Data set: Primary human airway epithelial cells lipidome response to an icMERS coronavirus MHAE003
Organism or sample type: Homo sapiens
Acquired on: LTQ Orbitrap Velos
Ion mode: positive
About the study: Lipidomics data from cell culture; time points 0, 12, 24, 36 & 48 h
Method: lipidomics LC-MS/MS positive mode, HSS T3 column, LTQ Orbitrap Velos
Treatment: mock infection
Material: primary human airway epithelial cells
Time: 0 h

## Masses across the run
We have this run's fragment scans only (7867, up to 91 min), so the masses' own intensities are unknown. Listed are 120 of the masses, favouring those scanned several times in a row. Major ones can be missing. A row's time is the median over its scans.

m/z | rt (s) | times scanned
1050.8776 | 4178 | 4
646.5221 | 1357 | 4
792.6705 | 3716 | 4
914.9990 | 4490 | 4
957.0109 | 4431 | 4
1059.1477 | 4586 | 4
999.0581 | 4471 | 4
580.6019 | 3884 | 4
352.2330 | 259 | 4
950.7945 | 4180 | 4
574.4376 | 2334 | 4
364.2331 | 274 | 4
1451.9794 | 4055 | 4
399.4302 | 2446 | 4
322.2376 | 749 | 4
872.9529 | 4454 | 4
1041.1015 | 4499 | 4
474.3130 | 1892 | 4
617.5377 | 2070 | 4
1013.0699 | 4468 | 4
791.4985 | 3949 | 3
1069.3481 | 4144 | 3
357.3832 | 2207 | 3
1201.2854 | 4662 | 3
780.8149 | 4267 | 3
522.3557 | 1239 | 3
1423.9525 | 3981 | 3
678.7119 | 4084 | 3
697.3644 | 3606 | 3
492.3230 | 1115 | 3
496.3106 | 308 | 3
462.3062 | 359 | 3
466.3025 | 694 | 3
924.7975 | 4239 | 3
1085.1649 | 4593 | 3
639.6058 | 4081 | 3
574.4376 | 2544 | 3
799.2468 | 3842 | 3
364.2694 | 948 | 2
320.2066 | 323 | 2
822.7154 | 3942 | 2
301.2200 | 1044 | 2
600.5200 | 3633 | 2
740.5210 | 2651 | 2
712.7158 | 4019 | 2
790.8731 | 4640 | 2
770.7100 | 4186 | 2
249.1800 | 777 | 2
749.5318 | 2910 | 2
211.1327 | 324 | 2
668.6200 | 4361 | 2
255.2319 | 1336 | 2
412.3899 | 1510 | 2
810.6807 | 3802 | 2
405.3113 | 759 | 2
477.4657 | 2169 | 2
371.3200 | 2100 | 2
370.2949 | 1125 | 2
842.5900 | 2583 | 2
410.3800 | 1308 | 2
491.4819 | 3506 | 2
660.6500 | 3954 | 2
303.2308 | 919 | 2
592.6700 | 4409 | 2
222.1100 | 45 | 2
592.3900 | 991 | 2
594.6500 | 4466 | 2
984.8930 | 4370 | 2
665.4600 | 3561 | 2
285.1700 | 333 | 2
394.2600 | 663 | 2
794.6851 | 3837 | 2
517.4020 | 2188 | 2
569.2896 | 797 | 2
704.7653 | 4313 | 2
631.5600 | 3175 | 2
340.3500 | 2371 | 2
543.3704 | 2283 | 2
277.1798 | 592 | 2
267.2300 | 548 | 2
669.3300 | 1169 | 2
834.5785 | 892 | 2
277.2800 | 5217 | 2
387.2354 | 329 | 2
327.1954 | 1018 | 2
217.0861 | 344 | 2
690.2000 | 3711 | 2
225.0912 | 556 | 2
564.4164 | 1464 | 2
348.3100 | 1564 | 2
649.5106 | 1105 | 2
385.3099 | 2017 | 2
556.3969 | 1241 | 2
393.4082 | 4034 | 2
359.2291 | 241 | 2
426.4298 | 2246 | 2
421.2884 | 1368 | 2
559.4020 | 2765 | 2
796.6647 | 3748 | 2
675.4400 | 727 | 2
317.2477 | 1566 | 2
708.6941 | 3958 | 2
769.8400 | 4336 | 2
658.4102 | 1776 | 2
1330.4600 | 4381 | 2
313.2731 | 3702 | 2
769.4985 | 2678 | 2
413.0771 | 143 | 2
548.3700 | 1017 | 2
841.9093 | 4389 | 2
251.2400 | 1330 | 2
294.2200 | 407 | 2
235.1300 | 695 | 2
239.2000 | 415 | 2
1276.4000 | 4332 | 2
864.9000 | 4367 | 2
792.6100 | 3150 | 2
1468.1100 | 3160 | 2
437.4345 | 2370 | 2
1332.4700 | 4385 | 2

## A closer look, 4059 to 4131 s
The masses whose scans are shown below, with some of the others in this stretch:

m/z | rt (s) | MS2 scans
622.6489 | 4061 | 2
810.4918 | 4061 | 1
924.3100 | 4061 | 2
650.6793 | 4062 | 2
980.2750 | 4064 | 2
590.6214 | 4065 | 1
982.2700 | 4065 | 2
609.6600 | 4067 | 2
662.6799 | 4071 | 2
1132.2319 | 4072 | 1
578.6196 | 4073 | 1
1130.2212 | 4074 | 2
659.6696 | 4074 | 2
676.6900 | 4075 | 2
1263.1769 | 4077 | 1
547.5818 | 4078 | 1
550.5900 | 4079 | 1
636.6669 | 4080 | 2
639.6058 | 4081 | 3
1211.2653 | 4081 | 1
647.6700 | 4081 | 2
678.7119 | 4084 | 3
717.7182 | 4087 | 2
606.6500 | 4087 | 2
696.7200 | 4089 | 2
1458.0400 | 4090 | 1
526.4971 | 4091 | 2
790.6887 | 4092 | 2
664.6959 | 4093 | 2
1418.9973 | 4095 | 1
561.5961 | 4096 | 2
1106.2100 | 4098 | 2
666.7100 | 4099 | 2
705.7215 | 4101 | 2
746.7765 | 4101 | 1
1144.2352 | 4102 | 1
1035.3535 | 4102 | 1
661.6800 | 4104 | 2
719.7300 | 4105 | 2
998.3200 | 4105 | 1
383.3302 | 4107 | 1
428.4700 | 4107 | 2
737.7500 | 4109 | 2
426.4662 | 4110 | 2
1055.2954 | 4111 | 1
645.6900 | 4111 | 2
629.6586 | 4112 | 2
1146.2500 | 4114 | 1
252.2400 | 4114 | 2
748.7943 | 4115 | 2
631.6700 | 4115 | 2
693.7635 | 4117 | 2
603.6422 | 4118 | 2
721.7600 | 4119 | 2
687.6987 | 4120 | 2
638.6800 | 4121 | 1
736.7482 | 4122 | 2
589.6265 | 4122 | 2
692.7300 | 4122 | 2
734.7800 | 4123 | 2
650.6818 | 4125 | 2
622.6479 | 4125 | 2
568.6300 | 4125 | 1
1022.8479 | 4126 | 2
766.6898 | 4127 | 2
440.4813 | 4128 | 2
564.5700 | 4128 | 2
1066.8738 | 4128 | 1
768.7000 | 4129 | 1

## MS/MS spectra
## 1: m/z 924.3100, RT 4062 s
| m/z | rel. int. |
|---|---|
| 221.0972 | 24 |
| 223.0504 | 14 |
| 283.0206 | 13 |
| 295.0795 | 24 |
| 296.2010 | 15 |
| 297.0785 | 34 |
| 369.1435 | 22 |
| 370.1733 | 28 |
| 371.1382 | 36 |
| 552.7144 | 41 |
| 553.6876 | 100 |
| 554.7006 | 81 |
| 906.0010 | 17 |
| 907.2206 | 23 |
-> Likely siloxane background ion. A better scan would help confirm this. Estimated probability 0.93.

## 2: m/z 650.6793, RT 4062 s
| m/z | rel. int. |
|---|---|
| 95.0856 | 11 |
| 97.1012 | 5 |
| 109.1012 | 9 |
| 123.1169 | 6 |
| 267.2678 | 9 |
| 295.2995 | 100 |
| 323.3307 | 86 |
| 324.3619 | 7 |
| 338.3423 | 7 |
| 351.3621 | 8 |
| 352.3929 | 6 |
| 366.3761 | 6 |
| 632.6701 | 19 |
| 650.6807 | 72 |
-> Ion formula probably C43H88NO2+. Estimated probability 0.68.
Fragment ions: m/z 95.0856 C7H11+ | m/z 97.1012 C7H13+ | m/z 109.1012 C8H13+ | m/z 123.1169 C9H15+ | m/z 267.2678 C18H35O+ | m/z 295.2995 C20H39O+ | m/z 323.3307 C22H43O+ | m/z 324.3619 C22H46N+ | m/z 338.3423 C22H44NO+ | m/z 351.3621 C24H47O+ | m/z 352.3929 C24H50N+ | m/z 632.6701 C43H86NO+ (loss of H2O) | m/z 650.6807 C43H88NO2+ precursor

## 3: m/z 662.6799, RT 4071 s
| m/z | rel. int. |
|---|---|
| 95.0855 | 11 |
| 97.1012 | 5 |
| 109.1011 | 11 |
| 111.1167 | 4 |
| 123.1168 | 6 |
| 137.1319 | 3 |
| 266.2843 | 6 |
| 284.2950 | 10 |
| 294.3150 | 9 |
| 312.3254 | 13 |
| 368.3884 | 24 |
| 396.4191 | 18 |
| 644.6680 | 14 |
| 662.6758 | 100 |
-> Ion formula C44H88NO2+; adduct and structure open. Estimated probability 0.91. Class: Sphingolipids.
Fragment ions: m/z 95.0855 C7H11+ | m/z 97.1012 C7H13+ | m/z 109.1011 C8H13+ | m/z 111.1167 C8H15+ | m/z 123.1168 C9H15+ | m/z 137.1319 C10H17+ | m/z 266.2843 C18H36N+ | m/z 284.2950 C18H38NO+ | m/z 294.3150 C20H40N+ | m/z 312.3254 C20H42NO+ | m/z 368.3884 C24H50NO+ | m/z 396.4191 C26H54NO+ | m/z 644.6680 C44H86NO+ (loss of H2O) | m/z 662.6758 C44H88NO2+ precursor

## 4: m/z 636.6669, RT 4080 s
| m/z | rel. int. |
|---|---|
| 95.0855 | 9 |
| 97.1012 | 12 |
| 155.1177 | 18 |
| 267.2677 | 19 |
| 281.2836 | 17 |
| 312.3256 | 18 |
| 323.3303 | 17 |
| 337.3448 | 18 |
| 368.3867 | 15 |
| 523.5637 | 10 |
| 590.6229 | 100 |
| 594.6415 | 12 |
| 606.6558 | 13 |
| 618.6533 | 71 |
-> Best formula C42H85NO2 as [M+H]+; not identified further.
Fragment ions: m/z 95.0855 C7H11+ | m/z 97.1012 C7H13+ | m/z 267.2677 C18H35O+ | m/z 281.2836 C19H37O+ | m/z 312.3256 C20H42NO+ | m/z 323.3303 C22H43O+ | m/z 337.3448 C23H45O+ | m/z 368.3867 C24H50NO+ | m/z 590.6229 C40H80NO+ (loss of C2H6O) | m/z 606.6558 C41H84NO+ (loss of CH2O) | m/z 618.6533 C42H84NO+ (loss of H2O)

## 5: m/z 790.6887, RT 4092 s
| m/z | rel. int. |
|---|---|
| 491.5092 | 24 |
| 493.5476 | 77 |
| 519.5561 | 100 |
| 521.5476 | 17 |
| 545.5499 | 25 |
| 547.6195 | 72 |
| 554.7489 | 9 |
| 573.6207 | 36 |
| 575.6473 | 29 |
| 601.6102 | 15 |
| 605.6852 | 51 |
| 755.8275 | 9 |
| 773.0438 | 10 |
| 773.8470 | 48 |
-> Ion formula C49H92NO6+; adduct and structure open. A better scan would help confirm this.

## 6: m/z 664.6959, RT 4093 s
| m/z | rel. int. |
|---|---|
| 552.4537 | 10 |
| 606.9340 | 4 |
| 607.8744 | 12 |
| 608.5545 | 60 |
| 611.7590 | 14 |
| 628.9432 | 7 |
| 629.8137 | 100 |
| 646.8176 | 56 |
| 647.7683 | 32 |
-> Ion formula probably C44H90NO2+. A better scan would help confirm this. Much of the strong signal is not assigned to this ion.

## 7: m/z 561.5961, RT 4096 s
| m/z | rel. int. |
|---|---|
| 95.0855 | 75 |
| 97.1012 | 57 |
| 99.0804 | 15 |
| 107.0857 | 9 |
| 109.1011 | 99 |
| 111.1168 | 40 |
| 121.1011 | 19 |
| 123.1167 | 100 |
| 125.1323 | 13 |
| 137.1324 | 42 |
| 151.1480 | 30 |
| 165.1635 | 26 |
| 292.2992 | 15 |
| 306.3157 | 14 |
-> Ion formula probably C39H77O+. A better scan would help confirm this. Estimated probability 0.71.
Fragment ions: m/z 95.0855 C7H11+ | m/z 97.1012 C7H13+ | m/z 99.0804 C6H11O+ | m/z 107.0857 C8H11+ | m/z 109.1011 C8H13+ | m/z 111.1168 C8H15+ | m/z 121.1011 C9H13+ | m/z 123.1167 C9H15+ | m/z 125.1323 C9H17+ | m/z 137.1324 C10H17+ | m/z 151.1480 C11H19+ | m/z 165.1635 C12H21+
Ranked candidates for C39H76O [M+H]+: nonatriacont-30-en-2-one, CCCCCCCCC=CCCCCCCCCCCCCCCCCCCCCCCCCCCCC(C)=O: 29% | nonatriaconta-9,30-dien-20-ol, CCCCCCCCC=CCCCCCCCCCC(O)CCCCCCCCCC=CCCCCCCCC: 4% | other: 67%

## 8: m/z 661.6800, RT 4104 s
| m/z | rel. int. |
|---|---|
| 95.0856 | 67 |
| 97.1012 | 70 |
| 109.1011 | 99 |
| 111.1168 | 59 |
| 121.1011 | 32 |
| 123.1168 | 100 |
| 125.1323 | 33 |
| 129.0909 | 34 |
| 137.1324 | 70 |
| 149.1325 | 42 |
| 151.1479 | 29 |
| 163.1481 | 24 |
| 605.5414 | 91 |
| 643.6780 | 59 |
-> Low-mass fragments fit 163.1481 C12H19+, 151.1479 C11H19+, 149.1325 C11H17+, 137.1324 C10H17+, 125.1323 C9H17+, 123.1168 C9H15+, 121.1011 C9H13+, 111.1168 C8H15+, 109.1011 C8H13+, 97.1012 C7H13+, 95.0856 C7H11+.

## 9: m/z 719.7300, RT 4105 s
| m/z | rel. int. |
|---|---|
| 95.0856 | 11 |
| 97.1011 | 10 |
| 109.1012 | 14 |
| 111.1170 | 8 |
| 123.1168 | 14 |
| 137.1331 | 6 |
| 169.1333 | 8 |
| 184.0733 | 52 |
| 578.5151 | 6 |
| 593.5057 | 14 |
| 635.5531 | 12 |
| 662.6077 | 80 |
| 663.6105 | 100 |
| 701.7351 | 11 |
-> Low-mass fragments fit 137.1331 C10H17+, 123.1168 C9H15+, 111.1170 C8H15+, 109.1012 C8H13+, 97.1011 C7H13+, 95.0856 C7H11+.

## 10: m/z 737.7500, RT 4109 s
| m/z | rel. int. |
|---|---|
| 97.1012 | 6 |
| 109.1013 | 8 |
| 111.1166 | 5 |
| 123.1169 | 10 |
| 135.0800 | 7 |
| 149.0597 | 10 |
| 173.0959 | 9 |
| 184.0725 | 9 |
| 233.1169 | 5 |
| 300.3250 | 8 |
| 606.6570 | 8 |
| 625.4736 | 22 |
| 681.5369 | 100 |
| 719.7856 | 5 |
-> Low-mass fragments fit 123.1169 C9H15+, 109.1013 C8H13+, 97.1012 C7H13+.

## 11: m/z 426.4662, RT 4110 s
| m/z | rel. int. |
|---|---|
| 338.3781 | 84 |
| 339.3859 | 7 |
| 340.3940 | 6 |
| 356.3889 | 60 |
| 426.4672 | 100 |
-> Ion formula C28H60NO+; adduct and structure open. Estimated probability 0.98. Class: Organonitrogen compounds.
Fragment ions: m/z 338.3781 C23H48N+ (loss of C5H12O) | m/z 340.3940 C23H50N+ (loss of C5H10O) | m/z 356.3889 C23H50NO+ (loss of C5H10) | m/z 426.4672 C28H60NO+ precursor

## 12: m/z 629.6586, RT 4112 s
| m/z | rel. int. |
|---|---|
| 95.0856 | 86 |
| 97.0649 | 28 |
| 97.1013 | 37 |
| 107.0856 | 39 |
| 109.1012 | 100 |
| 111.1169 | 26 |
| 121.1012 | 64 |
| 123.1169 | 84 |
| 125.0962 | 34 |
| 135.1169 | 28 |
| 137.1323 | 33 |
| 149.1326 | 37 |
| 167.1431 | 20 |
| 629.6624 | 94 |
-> Ion formula probably C44H85O+. Estimated probability 0.77.
Fragment ions: m/z 95.0856 C7H11+ | m/z 97.0649 C6H9O+ | m/z 97.1013 C7H13+ | m/z 107.0856 C8H11+ | m/z 109.1012 C8H13+ | m/z 111.1169 C8H15+ | m/z 121.1012 C9H13+ | m/z 123.1169 C9H15+ | m/z 125.0962 C8H13O+ | m/z 135.1169 C10H15+ | m/z 137.1323 C10H17+ | m/z 149.1326 C11H17+ | m/z 167.1431 C11H19O+ | m/z 629.6624 C44H85O+ precursor

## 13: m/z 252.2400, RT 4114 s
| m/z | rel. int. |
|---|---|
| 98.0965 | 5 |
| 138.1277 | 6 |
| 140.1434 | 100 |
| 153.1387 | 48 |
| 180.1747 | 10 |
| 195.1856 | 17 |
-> C15H30N3+; most likely C15H29N3 as [M+H]+. No structure assigned. Estimated probability 0.76.
Fragment ions: m/z 98.0965 C6H12N+ | m/z 138.1277 C9H16N+ | m/z 140.1434 C9H18N+ | m/z 153.1387 C9H17N2+ (loss of C6H13N) | m/z 180.1747 C12H22N+ (loss of C3H8N2) | m/z 195.1856 C12H23N2+ (loss of C3H7N)

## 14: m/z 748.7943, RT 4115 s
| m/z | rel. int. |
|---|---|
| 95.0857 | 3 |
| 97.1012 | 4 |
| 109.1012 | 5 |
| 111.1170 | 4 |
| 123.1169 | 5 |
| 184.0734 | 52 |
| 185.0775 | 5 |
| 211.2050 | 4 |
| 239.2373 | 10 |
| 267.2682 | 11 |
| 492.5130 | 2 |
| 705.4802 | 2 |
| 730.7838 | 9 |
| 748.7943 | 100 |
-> Losses from the precursor: H2O to 730.7838. Low-mass fragments fit 123.1169 C9H15+, 111.1170 C8H15+, 109.1012 C8H13+, 97.1012 C7H13+, 95.0857 C7H11+.

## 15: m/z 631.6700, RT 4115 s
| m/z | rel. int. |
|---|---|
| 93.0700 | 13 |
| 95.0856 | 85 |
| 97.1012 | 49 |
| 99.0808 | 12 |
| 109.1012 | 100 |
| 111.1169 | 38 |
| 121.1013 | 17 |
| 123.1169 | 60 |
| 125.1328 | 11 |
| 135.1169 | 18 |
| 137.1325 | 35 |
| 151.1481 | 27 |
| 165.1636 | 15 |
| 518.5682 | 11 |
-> Tentative formulas, best first: C44H87O+ 0.15. Low-mass fragments fit 165.1636 C12H21+, 151.1481 C11H19+, 137.1325 C10H17+, 135.1169 C10H15+, 125.1328 C9H17+, 123.1169 C9H15+, 121.1013 C9H13+, 111.1169 C8H15+, 109.1012 C8H13+, 97.1012 C7H13+, 95.0856 C7H11+, 93.0700 C7H9+.

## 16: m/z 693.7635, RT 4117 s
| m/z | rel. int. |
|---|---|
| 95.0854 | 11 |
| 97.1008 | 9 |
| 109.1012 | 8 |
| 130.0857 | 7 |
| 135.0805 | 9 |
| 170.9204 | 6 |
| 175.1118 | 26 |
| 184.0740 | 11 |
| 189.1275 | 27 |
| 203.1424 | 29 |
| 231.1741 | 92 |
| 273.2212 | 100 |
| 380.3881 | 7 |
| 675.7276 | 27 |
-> Low-mass fragments fit 109.1012 C8H13+, 97.1008 C7H13+, 95.0854 C7H11+.

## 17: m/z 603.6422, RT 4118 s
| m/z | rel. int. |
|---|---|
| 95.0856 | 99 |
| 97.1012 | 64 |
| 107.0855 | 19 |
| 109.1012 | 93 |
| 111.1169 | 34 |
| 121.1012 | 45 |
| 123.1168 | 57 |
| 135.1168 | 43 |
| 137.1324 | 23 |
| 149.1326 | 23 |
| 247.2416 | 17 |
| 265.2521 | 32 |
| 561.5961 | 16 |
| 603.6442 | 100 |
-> Tentative formulas, best first: C42H83O+ 0.79. If right, neutral C42H82O, [M+H]+. Under C42H83O+: assigned product ions: 561.5961 C39H77O+, 265.2521 C18H33O+, 247.2416 C18H31+, 149.1326 C11H17+, 137.1324 C10H17+, 135.1168 C10H15+, 123.1168 C9H15+, 121.1012 C9H13+, 111.1169 C8H15+, 109.1012 C8H13+, 107.0855 C8H11+, 97.1012 C7H13+, 95.0856 C7H11+. Losses from the precursor: C3H6 to 561.5961.

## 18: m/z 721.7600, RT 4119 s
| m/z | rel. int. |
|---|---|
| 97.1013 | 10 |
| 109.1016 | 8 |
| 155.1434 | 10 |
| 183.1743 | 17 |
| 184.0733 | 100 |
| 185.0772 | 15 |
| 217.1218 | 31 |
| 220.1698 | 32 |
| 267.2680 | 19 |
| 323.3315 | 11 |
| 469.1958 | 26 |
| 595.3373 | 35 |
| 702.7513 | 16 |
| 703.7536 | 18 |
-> Losses from the precursor: H2O to 703.7536. Low-mass fragments fit 109.1016 C8H13+, 97.1013 C7H13+.

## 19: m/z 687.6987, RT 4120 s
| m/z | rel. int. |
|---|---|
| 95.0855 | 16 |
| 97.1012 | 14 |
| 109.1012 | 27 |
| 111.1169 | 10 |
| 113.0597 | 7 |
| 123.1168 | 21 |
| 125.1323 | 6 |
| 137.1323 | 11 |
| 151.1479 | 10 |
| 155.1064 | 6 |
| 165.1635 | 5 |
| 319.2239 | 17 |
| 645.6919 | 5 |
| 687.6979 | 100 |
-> Losses from the precursor: C2H2O to 645.6919. Low-mass fragments fit 165.1635 C12H21+, 151.1479 C11H19+, 137.1323 C10H17+, 125.1323 C9H17+, 123.1168 C9H15+, 111.1169 C8H15+, 109.1012 C8H13+, 97.1012 C7H13+, 95.0855 C7H11+.

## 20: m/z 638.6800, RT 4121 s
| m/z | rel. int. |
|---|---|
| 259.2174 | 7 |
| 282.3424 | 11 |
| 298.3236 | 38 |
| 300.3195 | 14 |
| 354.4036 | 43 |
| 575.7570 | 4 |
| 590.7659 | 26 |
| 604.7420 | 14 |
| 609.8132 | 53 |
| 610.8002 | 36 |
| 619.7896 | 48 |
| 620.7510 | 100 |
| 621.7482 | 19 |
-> Ion formula probably C42H88NO2+.

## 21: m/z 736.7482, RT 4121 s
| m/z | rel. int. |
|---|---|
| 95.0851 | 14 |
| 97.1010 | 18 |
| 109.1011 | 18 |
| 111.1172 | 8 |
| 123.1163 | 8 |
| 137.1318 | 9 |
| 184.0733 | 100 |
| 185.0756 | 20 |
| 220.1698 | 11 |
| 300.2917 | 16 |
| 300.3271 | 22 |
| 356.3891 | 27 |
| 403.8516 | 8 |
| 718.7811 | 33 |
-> Low-mass fragments fit 123.1163 C9H15+, 111.1172 C8H15+, 109.1011 C8H13+, 97.1010 C7H13+, 95.0851 C7H11+.

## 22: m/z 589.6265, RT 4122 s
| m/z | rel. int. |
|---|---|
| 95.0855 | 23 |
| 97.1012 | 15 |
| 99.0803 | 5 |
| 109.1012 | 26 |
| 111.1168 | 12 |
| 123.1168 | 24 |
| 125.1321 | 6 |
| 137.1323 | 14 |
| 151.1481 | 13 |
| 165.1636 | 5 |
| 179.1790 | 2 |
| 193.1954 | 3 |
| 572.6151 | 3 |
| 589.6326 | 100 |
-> Ion formula probably C41H81O+. Estimated probability 0.52.
Fragment ions: m/z 95.0855 C7H11+ | m/z 97.1012 C7H13+ | m/z 99.0803 C6H11O+ | m/z 109.1012 C8H13+ | m/z 111.1168 C8H15+ | m/z 123.1168 C9H15+ | m/z 125.1321 C9H17+ | m/z 137.1323 C10H17+ | m/z 151.1481 C11H19+ | m/z 165.1636 C12H21+ | m/z 179.1790 C13H23+ | m/z 193.1954 C14H25+ | m/z 589.6326 C41H81O+ precursor

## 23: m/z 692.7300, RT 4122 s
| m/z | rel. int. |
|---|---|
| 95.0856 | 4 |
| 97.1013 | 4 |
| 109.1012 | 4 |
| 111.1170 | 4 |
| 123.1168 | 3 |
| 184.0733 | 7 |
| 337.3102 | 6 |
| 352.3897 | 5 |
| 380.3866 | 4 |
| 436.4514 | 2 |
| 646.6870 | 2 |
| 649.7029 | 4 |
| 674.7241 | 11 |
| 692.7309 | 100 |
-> Losses from the precursor: H2O to 674.7241, C2H6O to 646.6870. Low-mass fragments fit 123.1168 C9H15+, 111.1170 C8H15+, 109.1012 C8H13+, 97.1013 C7H13+, 95.0856 C7H11+.

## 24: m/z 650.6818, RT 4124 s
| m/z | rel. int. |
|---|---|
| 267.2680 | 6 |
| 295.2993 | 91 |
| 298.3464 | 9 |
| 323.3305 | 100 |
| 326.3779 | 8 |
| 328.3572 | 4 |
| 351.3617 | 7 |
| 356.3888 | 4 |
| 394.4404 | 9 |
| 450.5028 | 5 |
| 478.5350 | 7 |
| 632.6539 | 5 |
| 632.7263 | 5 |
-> Ion formula probably C43H88NO2+. Estimated probability 0.68.
Fragment ions: m/z 267.2680 C18H35O+ | m/z 295.2993 C20H39O+ | m/z 298.3464 C20H44N+ | m/z 323.3305 C22H43O+ | m/z 326.3779 C22H48N+ | m/z 328.3572 C21H46NO+ | m/z 351.3617 C24H47O+ | m/z 356.3888 C23H50NO+ | m/z 394.4404 C27H56N+ | m/z 450.5028 C31H64N+ | m/z 478.5350 C33H68N+

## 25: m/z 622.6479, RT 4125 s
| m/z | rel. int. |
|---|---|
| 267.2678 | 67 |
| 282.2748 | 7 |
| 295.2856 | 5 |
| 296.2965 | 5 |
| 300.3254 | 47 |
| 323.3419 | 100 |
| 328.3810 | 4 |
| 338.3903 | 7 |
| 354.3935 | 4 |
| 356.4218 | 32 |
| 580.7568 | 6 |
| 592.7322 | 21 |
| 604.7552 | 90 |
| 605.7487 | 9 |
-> Ion formula probably C41H84NO2+. A better scan would help confirm this.

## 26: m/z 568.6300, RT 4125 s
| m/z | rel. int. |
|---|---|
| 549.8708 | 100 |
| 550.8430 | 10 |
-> Likely inorganic or metal-containing ion. Estimated probability 0.80.

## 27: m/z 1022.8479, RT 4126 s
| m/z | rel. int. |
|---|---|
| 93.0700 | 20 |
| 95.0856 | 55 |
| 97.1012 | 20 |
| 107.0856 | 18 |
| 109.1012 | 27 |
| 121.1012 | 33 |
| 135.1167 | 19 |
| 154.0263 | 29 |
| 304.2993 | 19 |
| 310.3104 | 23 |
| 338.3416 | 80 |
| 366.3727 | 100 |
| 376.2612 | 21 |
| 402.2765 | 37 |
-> Ion formula probably C68H112NO5+. This ion alone may not settle the call. Estimated probability 0.64.
Fragment ions: m/z 93.0700 C7H9+ | m/z 95.0856 C7H11+ | m/z 97.1012 C7H13+ | m/z 107.0856 C8H11+ | m/z 109.1012 C8H13+ | m/z 121.1012 C9H13+ | m/z 135.1167 C10H15+ | m/z 154.0263 C7H6O4+• | m/z 304.2993 C21H38N+ | m/z 310.3104 C20H40NO+ | m/z 338.3416 C22H44NO+ | m/z 366.3727 C24H48NO+

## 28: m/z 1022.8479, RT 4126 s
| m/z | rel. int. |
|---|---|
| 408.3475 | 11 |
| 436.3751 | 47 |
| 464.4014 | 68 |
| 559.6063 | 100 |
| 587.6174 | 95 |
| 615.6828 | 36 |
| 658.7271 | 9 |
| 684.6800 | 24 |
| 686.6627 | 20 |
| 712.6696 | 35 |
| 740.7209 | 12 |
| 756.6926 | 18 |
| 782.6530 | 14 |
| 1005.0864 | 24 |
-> Ion formula probably C68H112NO5+. This ion alone may not settle the call.

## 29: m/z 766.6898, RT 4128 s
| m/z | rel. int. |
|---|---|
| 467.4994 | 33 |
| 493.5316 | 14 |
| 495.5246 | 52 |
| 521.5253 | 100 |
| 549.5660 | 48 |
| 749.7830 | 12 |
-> Ion formula C47H92NO6+; adduct and structure open. A better scan would help confirm this.

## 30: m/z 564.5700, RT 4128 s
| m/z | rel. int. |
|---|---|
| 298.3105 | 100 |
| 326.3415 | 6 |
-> Ion formula C37H74NO2+; adduct and structure open. Estimated probability 0.98.
Fragment ions: m/z 298.3105 C19H40NO+ | m/z 326.3415 C21H44NO+

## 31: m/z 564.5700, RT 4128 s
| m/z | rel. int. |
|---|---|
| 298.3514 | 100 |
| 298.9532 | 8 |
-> Ion formula probably C37H74NO2+. Much of the strong signal is not assigned to this ion.

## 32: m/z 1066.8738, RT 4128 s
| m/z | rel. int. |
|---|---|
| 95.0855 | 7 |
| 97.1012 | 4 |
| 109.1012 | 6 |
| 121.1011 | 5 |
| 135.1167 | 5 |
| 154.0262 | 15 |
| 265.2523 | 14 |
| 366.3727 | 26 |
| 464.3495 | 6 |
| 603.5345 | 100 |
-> Low-mass fragments fit 135.1167 C10H15+, 109.1012 C8H13+, 95.0855 C7H11+.

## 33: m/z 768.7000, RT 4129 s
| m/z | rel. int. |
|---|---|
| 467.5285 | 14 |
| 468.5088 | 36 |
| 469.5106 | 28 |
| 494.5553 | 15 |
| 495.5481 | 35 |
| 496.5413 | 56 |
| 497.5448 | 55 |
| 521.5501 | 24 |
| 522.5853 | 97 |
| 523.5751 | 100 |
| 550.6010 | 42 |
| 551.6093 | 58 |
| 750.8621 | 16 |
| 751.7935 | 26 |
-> Ion formula probably C47H92NO6+. The selected precursor is its M+2 isotope peak.

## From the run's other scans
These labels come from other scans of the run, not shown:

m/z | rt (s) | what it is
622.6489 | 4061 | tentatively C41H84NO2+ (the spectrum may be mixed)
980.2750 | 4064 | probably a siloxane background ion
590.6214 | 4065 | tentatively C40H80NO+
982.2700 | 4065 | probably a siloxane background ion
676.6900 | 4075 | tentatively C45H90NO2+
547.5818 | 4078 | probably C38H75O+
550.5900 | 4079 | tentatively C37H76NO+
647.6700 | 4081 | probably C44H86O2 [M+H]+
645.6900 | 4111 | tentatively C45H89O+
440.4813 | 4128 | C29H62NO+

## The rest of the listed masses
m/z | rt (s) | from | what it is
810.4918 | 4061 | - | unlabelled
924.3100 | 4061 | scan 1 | probably a siloxane background ion
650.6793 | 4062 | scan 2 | tentatively C43H88NO2+
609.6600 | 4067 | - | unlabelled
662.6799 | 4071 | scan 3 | C44H88NO2+
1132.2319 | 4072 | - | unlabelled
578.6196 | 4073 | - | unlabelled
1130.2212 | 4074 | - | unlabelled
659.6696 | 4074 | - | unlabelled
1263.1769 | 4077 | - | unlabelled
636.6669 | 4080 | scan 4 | probably C42H85NO2 [M+H]+
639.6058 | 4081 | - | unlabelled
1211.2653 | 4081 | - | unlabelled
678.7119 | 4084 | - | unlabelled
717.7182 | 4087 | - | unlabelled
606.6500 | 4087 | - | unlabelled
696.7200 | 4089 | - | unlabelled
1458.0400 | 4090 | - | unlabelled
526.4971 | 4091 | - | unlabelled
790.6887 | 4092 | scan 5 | probably C49H92NO6+
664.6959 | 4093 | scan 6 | tentatively C44H90NO2+ (the spectrum may be mixed)
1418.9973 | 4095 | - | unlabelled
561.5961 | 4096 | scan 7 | tentatively C39H77O+
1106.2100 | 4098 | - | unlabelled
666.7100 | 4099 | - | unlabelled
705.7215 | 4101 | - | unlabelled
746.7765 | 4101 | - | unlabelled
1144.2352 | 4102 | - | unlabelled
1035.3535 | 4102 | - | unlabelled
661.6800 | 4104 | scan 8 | unlabelled
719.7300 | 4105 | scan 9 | unlabelled
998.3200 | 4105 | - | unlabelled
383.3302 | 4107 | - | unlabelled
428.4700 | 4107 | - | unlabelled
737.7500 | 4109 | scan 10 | unlabelled
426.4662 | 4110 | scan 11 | C28H60NO+
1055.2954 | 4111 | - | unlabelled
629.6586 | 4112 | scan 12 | tentatively C44H85O+
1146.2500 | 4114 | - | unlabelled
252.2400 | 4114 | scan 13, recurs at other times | probably C15H29N3 [M+H]+ (perhaps background, or a peak's tail)
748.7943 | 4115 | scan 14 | unlabelled
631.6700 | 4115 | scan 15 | unlabelled
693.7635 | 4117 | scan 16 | unlabelled
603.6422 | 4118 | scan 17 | unlabelled
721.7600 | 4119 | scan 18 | unlabelled
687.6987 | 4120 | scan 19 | unlabelled
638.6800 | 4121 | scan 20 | tentatively C42H88NO2+
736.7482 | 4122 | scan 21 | unlabelled
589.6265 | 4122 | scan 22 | tentatively C41H81O+
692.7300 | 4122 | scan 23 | unlabelled
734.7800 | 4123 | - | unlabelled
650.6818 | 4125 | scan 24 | tentatively C43H88NO2+
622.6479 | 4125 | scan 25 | tentatively C41H84NO2+
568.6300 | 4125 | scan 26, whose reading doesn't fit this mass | unlabelled
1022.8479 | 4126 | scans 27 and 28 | tentatively C68H112NO5+
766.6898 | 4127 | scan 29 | probably C47H92NO6+
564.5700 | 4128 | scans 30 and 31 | C37H74NO2+
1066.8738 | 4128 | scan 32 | unlabelled
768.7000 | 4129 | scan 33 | perhaps an isotope peak of C47H92NO6+